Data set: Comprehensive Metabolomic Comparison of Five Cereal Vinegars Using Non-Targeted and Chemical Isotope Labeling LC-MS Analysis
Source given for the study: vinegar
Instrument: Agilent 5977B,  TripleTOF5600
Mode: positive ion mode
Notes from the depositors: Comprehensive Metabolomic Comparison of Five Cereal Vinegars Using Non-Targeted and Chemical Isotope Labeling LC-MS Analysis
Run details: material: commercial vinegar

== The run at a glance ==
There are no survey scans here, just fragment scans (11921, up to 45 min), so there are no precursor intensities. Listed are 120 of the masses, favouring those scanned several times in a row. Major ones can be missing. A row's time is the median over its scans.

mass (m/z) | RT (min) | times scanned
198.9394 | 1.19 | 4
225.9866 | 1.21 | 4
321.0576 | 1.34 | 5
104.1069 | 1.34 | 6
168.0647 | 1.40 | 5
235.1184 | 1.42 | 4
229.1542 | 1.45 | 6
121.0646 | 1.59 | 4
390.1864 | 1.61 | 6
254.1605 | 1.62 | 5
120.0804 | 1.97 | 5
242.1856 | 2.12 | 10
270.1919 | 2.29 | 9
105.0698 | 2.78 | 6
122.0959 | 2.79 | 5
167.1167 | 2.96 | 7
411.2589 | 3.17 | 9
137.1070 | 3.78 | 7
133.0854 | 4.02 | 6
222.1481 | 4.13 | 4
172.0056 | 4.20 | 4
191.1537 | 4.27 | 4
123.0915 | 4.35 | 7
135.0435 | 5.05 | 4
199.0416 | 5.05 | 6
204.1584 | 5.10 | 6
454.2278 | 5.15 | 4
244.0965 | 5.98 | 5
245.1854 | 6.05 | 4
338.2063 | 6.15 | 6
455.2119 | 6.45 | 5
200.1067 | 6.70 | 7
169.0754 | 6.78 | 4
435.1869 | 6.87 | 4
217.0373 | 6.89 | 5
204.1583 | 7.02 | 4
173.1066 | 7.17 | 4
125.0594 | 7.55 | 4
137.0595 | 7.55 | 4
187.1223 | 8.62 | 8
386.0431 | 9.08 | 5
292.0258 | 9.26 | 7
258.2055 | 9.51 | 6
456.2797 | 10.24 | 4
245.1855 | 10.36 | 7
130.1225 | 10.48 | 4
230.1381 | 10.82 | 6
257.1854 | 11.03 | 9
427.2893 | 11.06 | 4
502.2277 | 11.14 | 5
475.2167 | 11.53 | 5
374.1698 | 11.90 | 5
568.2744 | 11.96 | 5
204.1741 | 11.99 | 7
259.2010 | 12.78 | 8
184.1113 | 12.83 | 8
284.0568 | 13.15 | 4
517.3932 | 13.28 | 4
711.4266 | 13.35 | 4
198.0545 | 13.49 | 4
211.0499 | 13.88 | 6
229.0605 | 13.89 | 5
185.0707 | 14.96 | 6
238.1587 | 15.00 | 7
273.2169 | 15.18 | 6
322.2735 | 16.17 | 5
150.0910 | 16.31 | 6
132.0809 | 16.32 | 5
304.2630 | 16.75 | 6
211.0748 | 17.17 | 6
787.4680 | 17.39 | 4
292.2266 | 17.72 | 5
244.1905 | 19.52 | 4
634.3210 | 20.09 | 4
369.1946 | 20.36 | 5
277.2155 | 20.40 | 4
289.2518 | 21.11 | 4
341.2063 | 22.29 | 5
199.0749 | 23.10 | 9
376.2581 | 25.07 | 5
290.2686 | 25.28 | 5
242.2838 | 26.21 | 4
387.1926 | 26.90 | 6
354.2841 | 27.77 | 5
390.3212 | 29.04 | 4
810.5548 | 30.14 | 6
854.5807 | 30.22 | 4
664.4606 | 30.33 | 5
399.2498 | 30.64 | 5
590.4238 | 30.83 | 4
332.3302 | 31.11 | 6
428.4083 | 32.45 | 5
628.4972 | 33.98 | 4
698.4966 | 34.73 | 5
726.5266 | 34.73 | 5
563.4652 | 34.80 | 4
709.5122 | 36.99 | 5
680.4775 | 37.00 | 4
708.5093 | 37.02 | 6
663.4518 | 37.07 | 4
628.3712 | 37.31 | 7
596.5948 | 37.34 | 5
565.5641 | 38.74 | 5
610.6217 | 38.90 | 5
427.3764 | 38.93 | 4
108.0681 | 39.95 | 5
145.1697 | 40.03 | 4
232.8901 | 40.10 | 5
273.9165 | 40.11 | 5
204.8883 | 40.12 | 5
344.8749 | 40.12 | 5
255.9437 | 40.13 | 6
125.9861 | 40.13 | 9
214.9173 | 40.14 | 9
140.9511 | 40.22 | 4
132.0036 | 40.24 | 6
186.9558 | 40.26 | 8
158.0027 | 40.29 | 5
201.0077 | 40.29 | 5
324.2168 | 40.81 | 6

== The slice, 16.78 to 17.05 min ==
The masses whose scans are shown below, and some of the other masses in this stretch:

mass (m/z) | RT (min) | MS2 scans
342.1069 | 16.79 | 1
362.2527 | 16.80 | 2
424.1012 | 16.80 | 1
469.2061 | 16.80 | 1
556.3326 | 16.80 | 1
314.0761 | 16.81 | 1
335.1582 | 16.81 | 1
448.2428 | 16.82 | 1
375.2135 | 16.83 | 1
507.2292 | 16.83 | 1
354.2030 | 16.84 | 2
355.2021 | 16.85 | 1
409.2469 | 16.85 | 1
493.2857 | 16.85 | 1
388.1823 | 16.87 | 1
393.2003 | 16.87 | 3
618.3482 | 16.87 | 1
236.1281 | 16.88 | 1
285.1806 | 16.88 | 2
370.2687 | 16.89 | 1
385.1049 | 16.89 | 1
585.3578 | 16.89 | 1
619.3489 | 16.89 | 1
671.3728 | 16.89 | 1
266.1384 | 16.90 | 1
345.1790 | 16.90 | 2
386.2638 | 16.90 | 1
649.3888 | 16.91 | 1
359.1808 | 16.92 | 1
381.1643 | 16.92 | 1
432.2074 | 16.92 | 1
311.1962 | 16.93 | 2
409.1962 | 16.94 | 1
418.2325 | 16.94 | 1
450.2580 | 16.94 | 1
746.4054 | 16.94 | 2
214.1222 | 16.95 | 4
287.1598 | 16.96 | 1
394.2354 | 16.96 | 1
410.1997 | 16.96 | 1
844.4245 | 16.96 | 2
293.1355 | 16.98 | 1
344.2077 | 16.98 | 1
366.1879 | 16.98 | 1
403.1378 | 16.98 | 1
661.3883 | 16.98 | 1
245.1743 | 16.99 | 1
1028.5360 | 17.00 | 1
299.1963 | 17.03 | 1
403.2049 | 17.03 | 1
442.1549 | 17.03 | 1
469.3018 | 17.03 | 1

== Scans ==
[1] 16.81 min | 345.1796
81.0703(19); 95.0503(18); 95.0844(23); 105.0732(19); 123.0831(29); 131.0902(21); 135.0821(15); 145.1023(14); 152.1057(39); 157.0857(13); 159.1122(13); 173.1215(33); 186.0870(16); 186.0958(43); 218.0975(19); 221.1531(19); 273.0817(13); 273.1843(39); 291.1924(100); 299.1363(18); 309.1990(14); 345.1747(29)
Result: Ion formula probably C19H25N2O4+.

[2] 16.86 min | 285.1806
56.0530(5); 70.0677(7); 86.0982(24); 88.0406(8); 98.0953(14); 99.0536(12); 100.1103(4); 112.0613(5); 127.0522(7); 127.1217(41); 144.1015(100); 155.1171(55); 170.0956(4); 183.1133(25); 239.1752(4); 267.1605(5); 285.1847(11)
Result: Ion formula probably C14H25N2O4+. The call may need more than this one scan.
Fragment ions: 144.1015 C7H14NO2+ | 155.1171 C8H15N2O+ | 170.0956 C12H12N+ | 183.1133 C9H15N2O2+

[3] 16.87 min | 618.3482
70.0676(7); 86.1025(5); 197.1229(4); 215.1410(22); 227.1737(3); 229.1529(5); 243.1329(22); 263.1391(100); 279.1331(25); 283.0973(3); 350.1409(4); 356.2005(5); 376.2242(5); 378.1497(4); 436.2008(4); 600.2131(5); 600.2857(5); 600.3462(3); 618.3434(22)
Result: Ion formula probably C31H48N5O8+.
Fragment ions: 215.1410 C13H17N3+• | 263.1391 C14H19N2O3+ | 279.1331 C14H19N2O4+ | 356.2005 C13H30N3O8+ | 376.2242 C20H30N3O4+ | 618.3434 C31H48N5O8+ (precursor)
Candidates for C31H47N5O8 [M+H]+, with the chance of each: CC(C)CC(NC(=O)C(N)CCC(=O)O)C(=O)NC(CC(C)C)C(=O)N1CCCC1C(=O)NC(Cc1ccccc1)C(=O)O (in silico) 0.10 | CCC(C)C(NC(=O)C(N)CCC(=O)O)C(=O)NC(CC(C)C)C(=O)N1CCCC1C(=O)NC(Cc1ccccc1)C(=O)O (in silico) 0.05 | other 0.85

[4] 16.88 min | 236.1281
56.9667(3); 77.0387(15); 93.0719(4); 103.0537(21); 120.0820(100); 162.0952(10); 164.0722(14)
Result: C13H18NO3+; most likely C13H17NO3 as [M+H]+. No structure assigned. Likely class: Carboxylic acids and derivatives.
Fragment ions: 77.0387 C6H5+ | 103.0537 C8H7+ | 120.0820 C8H10N+
Candidates for C13H17NO3 [M+H]+, with the chance of each: 2-(2-methylpropanoylamino)-3-phenylpropanoic acid, CC(C)C(=O)NC(Cc1ccccc1)C(=O)O 0.47 | Phe-C4:0, CCCC(=O)NC(Cc1ccccc1)C(=O)O 0.03 | other 0.50

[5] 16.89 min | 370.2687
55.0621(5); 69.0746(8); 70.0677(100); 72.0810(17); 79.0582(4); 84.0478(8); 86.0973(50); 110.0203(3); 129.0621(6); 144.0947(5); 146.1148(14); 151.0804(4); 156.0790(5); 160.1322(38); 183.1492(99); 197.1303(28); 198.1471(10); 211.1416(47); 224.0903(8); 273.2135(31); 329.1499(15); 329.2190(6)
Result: Ion formula probably C19H36N3O4+. This scan alone may not settle the call.

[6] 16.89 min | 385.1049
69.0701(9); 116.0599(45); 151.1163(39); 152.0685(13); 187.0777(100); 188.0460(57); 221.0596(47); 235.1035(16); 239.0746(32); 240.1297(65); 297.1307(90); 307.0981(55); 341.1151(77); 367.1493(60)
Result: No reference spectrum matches. Formula: undetermined. Mass differences fit CO2 to 341.1151. By mass alone: 69.0701 C5H9+.

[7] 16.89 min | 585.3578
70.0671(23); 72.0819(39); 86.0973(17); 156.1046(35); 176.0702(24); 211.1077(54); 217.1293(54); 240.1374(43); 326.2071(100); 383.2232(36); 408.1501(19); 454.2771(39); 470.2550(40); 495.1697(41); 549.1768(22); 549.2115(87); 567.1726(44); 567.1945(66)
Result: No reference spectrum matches. Formula: undetermined. By mass alone: 86.0973 C5H12N+, 72.0819 C4H10N+. Possible markers: 86.0973 (leucine or isoleucine immonium).

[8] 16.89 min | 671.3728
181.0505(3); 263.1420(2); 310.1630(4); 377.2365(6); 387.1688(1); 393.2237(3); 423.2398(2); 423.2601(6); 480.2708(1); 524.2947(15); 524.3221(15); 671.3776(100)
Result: Ion formula probably C32H52N6NaO8+. Another ion of the same compound would help confirm this.
Fragment ions: 387.1688 C19H23N4O5+ | 671.3776 C32H52N6NaO8+ (precursor)

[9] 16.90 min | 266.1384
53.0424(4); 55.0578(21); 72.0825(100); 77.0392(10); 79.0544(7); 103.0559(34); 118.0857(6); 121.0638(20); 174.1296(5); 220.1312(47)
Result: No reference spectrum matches. Formula: undetermined. By mass alone: 118.0857 C5H12NO2+, 79.0544 C6H7+, 77.0392 C6H5+.

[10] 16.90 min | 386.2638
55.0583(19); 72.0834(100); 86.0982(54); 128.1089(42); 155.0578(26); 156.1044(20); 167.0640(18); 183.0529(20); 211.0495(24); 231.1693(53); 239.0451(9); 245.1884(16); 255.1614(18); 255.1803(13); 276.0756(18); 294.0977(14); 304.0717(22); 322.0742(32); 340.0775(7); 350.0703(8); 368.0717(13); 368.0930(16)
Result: Ion formula C19H36N3O5+; adduct and structure open. Another ion of the same compound would help confirm this. Much of the strong signal is not assigned to this ion.

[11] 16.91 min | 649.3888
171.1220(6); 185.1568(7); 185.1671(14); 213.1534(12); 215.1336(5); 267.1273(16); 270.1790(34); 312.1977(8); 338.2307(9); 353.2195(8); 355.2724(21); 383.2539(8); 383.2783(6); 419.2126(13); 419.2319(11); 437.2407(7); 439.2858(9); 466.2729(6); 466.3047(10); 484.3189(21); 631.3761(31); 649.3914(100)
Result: Ion formula probably C32H53N6O8+. This scan alone may not settle the call.
Fragment ions: 267.1273 C17H17NO2+• | 270.1790 C8H24N5O5+ | 312.1977 C20H26NO2+ | 419.2126 C17H31N4O8+ | 419.2319 C21H31N4O5+ | 437.2407 C21H33N4O6+ | 484.3189 C28H42N3O4+ | 649.3914 C32H53N6O8+ (precursor)

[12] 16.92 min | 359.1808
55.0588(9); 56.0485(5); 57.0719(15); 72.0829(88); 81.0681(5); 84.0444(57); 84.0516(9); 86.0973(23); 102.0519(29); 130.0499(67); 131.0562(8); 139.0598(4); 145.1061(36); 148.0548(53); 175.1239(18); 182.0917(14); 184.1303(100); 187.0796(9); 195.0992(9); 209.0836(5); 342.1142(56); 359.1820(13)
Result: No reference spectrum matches. Formula: undetermined. By mass alone: 130.0499 C5H8NO3+, 86.0973 C5H12N+, 84.0444 C4H6NO+, 56.0485 C3H6N+. Possible markers: 86.0973 (leucine or isoleucine immonium), 84.0444 (glutamate or glutamine fragment).

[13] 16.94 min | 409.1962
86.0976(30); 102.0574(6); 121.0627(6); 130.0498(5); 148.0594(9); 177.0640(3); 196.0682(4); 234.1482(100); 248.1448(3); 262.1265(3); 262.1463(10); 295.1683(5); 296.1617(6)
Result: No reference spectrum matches. Formula: undetermined. By mass alone: 86.0976 C5H12N+. Possible markers: 86.0976 (leucine or isoleucine immonium).

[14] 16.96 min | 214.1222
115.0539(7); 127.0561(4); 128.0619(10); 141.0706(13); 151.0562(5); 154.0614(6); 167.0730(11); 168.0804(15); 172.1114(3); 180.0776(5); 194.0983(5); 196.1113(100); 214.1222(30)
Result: C14H16NO+; most likely C14H15NO as [M+H]+. No structure assigned. Likely class: Pyridines and derivatives.
Fragment ions: 115.0539 C9H7+ | 141.0706 C11H9+ | 167.0730 C12H9N+• | 168.0804 C12H10N+ | 196.1113 C14H14N+ | 214.1222 C14H16NO+ (precursor)

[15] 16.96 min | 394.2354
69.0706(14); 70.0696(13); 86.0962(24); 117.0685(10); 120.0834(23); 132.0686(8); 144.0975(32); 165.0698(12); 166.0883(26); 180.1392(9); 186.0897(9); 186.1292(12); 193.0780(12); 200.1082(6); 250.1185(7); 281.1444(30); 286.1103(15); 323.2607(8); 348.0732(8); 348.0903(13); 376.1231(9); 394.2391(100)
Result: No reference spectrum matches. Formula: undetermined. By mass alone: 86.0962 C5H12N+, 69.0706 C5H9+. Possible markers: 86.0962 (leucine or isoleucine immonium).

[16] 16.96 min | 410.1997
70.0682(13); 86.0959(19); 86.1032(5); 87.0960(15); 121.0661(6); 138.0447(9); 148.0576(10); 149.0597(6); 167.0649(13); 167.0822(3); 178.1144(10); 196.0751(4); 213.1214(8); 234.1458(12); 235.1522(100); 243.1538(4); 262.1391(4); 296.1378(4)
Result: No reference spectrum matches. Formula: undetermined. Mass differences fit C12H20O10 to 86.0959. By mass alone: 86.0959 C5H12N+. Possible markers: 86.0959 (leucine or isoleucine immonium).

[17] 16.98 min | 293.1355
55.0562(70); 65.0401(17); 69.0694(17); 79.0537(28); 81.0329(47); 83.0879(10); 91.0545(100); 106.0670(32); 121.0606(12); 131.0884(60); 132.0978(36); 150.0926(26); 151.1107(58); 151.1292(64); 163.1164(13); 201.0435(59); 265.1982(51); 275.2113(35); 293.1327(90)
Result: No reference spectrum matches. Formula: undetermined. By mass alone: 91.0545 C7H7+, 79.0537 C6H7+, 69.0694 C5H9+. Possible markers: 91.0545 (benzyl or tropylium).

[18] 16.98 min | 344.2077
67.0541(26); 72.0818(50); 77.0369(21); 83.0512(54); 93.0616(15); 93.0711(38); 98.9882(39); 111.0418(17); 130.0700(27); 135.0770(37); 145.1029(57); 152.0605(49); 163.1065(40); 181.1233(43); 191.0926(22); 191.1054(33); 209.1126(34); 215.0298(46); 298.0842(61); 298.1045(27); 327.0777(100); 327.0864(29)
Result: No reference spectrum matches. Formula: undetermined. By mass alone: 72.0818 C4H10N+, 67.0541 C5H7+.

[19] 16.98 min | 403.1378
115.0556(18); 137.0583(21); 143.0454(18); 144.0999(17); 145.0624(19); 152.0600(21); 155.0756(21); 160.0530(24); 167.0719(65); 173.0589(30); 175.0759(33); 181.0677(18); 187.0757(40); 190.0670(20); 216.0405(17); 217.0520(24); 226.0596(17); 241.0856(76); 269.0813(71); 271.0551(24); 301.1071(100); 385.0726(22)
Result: Ion formula probably C21H23O8+.
Fragment ions: 160.0530 C10H8O2+• | 173.0589 C11H9O2+ | 175.0759 C11H11O2+ | 187.0757 C12H11O2+ | 216.0405 C12H8O4+• | 241.0856 C15H13O3+ | 269.0813 C16H13O4+ | 301.1071 C17H17O5+

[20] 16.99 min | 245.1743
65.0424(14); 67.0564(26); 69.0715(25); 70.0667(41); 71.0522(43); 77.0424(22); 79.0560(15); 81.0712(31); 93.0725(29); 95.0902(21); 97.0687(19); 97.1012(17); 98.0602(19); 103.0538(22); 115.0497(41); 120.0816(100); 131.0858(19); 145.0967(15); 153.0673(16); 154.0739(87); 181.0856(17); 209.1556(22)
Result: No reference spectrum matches. Formula: undetermined. By mass alone: 120.0816 C8H10N+, 97.1012 C7H13+. Possible markers: 120.0816 (phenylalanine immonium).

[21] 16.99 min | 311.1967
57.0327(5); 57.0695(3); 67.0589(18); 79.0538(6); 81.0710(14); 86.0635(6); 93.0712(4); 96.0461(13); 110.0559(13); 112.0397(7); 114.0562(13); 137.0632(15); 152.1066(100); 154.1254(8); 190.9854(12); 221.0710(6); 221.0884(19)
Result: C16H27N2O4+; most likely C16H26N2O4 as [M+H]+. No structure assigned. This scan alone may not settle the call.
Fragment ions: 57.0327 C3H5O+ | 79.0538 C6H7+ | 81.0710 C6H9+ | 112.0397 C5H6NO2+ | 152.1066 C9H14NO+

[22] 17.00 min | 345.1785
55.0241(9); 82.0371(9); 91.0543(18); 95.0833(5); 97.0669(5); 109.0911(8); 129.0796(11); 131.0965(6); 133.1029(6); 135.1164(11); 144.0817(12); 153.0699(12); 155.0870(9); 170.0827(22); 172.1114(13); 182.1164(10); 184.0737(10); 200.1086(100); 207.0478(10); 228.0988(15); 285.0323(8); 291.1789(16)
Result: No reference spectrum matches. Formula: undetermined. By mass alone: 144.0817 C10H10N+, 135.1164 C10H15+, 91.0543 C7H7+. Possible markers: 91.0543 (benzyl or tropylium).

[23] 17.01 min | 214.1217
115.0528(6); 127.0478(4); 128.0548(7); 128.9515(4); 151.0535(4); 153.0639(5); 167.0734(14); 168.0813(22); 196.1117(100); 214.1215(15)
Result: C14H16NO+; most likely C14H15NO as [M+H]+. No structure assigned. Likely class: Pyridines and derivatives.
Fragment ions: 167.0734 C12H9N+• | 168.0813 C12H10N+ | 196.1117 C14H14N+ | 214.1215 C14H16NO+ (precursor)

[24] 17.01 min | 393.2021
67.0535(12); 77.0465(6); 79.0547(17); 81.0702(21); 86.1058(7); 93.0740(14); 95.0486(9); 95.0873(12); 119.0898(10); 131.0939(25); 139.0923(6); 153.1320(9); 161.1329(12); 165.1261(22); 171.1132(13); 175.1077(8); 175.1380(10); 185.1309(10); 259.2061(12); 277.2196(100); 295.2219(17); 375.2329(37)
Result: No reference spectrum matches. Formula: undetermined. By mass alone: 161.1329 C12H17+, 81.0702 C6H9+, 79.0547 C6H7+.

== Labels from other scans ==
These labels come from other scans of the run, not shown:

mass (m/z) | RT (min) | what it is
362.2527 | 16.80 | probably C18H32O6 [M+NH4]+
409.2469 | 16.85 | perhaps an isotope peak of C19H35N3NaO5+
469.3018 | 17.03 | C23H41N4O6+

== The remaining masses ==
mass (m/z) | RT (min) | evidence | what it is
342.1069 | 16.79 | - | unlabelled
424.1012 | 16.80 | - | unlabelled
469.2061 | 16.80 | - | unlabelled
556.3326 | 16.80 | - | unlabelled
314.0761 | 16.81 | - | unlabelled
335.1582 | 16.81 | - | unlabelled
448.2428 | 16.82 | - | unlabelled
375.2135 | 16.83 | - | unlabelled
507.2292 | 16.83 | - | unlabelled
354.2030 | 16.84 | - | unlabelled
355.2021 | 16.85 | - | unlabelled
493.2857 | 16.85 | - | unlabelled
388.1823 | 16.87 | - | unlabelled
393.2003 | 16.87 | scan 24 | unlabelled
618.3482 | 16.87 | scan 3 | tentatively C31H48N5O8+
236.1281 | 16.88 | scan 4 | probably C13H17NO3 [M+H]+
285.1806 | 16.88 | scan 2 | tentatively C14H25N2O4+
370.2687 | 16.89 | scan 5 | tentatively C19H36N3O4+
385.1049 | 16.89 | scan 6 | unlabelled
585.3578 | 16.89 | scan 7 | unlabelled
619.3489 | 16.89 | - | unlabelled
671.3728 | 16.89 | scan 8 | tentatively C32H52N6NaO8+
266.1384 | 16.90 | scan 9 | unlabelled
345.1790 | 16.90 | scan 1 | tentatively C19H25N2O4+
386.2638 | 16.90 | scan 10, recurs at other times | probably C19H36N3O5+ (the spectrum may be mixed) (perhaps background, or a peak's tail)
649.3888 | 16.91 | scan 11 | tentatively C32H53N6O8+
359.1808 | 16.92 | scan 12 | unlabelled
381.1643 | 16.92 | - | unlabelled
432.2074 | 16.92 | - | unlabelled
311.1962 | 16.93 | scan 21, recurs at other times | probably C16H26N2O4 [M+H]+ (perhaps background, or a peak's tail)
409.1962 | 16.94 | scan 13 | unlabelled
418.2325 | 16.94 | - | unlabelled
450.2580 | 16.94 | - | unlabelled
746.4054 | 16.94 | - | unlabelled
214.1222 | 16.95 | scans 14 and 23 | probably C14H15NO [M+H]+
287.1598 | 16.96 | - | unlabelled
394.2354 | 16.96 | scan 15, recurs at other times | unlabelled (perhaps background, or a peak's tail)
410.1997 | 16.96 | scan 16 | unlabelled
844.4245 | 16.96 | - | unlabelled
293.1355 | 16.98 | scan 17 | unlabelled
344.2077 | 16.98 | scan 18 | unlabelled
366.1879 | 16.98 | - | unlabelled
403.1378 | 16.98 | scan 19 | tentatively C21H23O8+
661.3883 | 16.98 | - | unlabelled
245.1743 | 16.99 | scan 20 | unlabelled
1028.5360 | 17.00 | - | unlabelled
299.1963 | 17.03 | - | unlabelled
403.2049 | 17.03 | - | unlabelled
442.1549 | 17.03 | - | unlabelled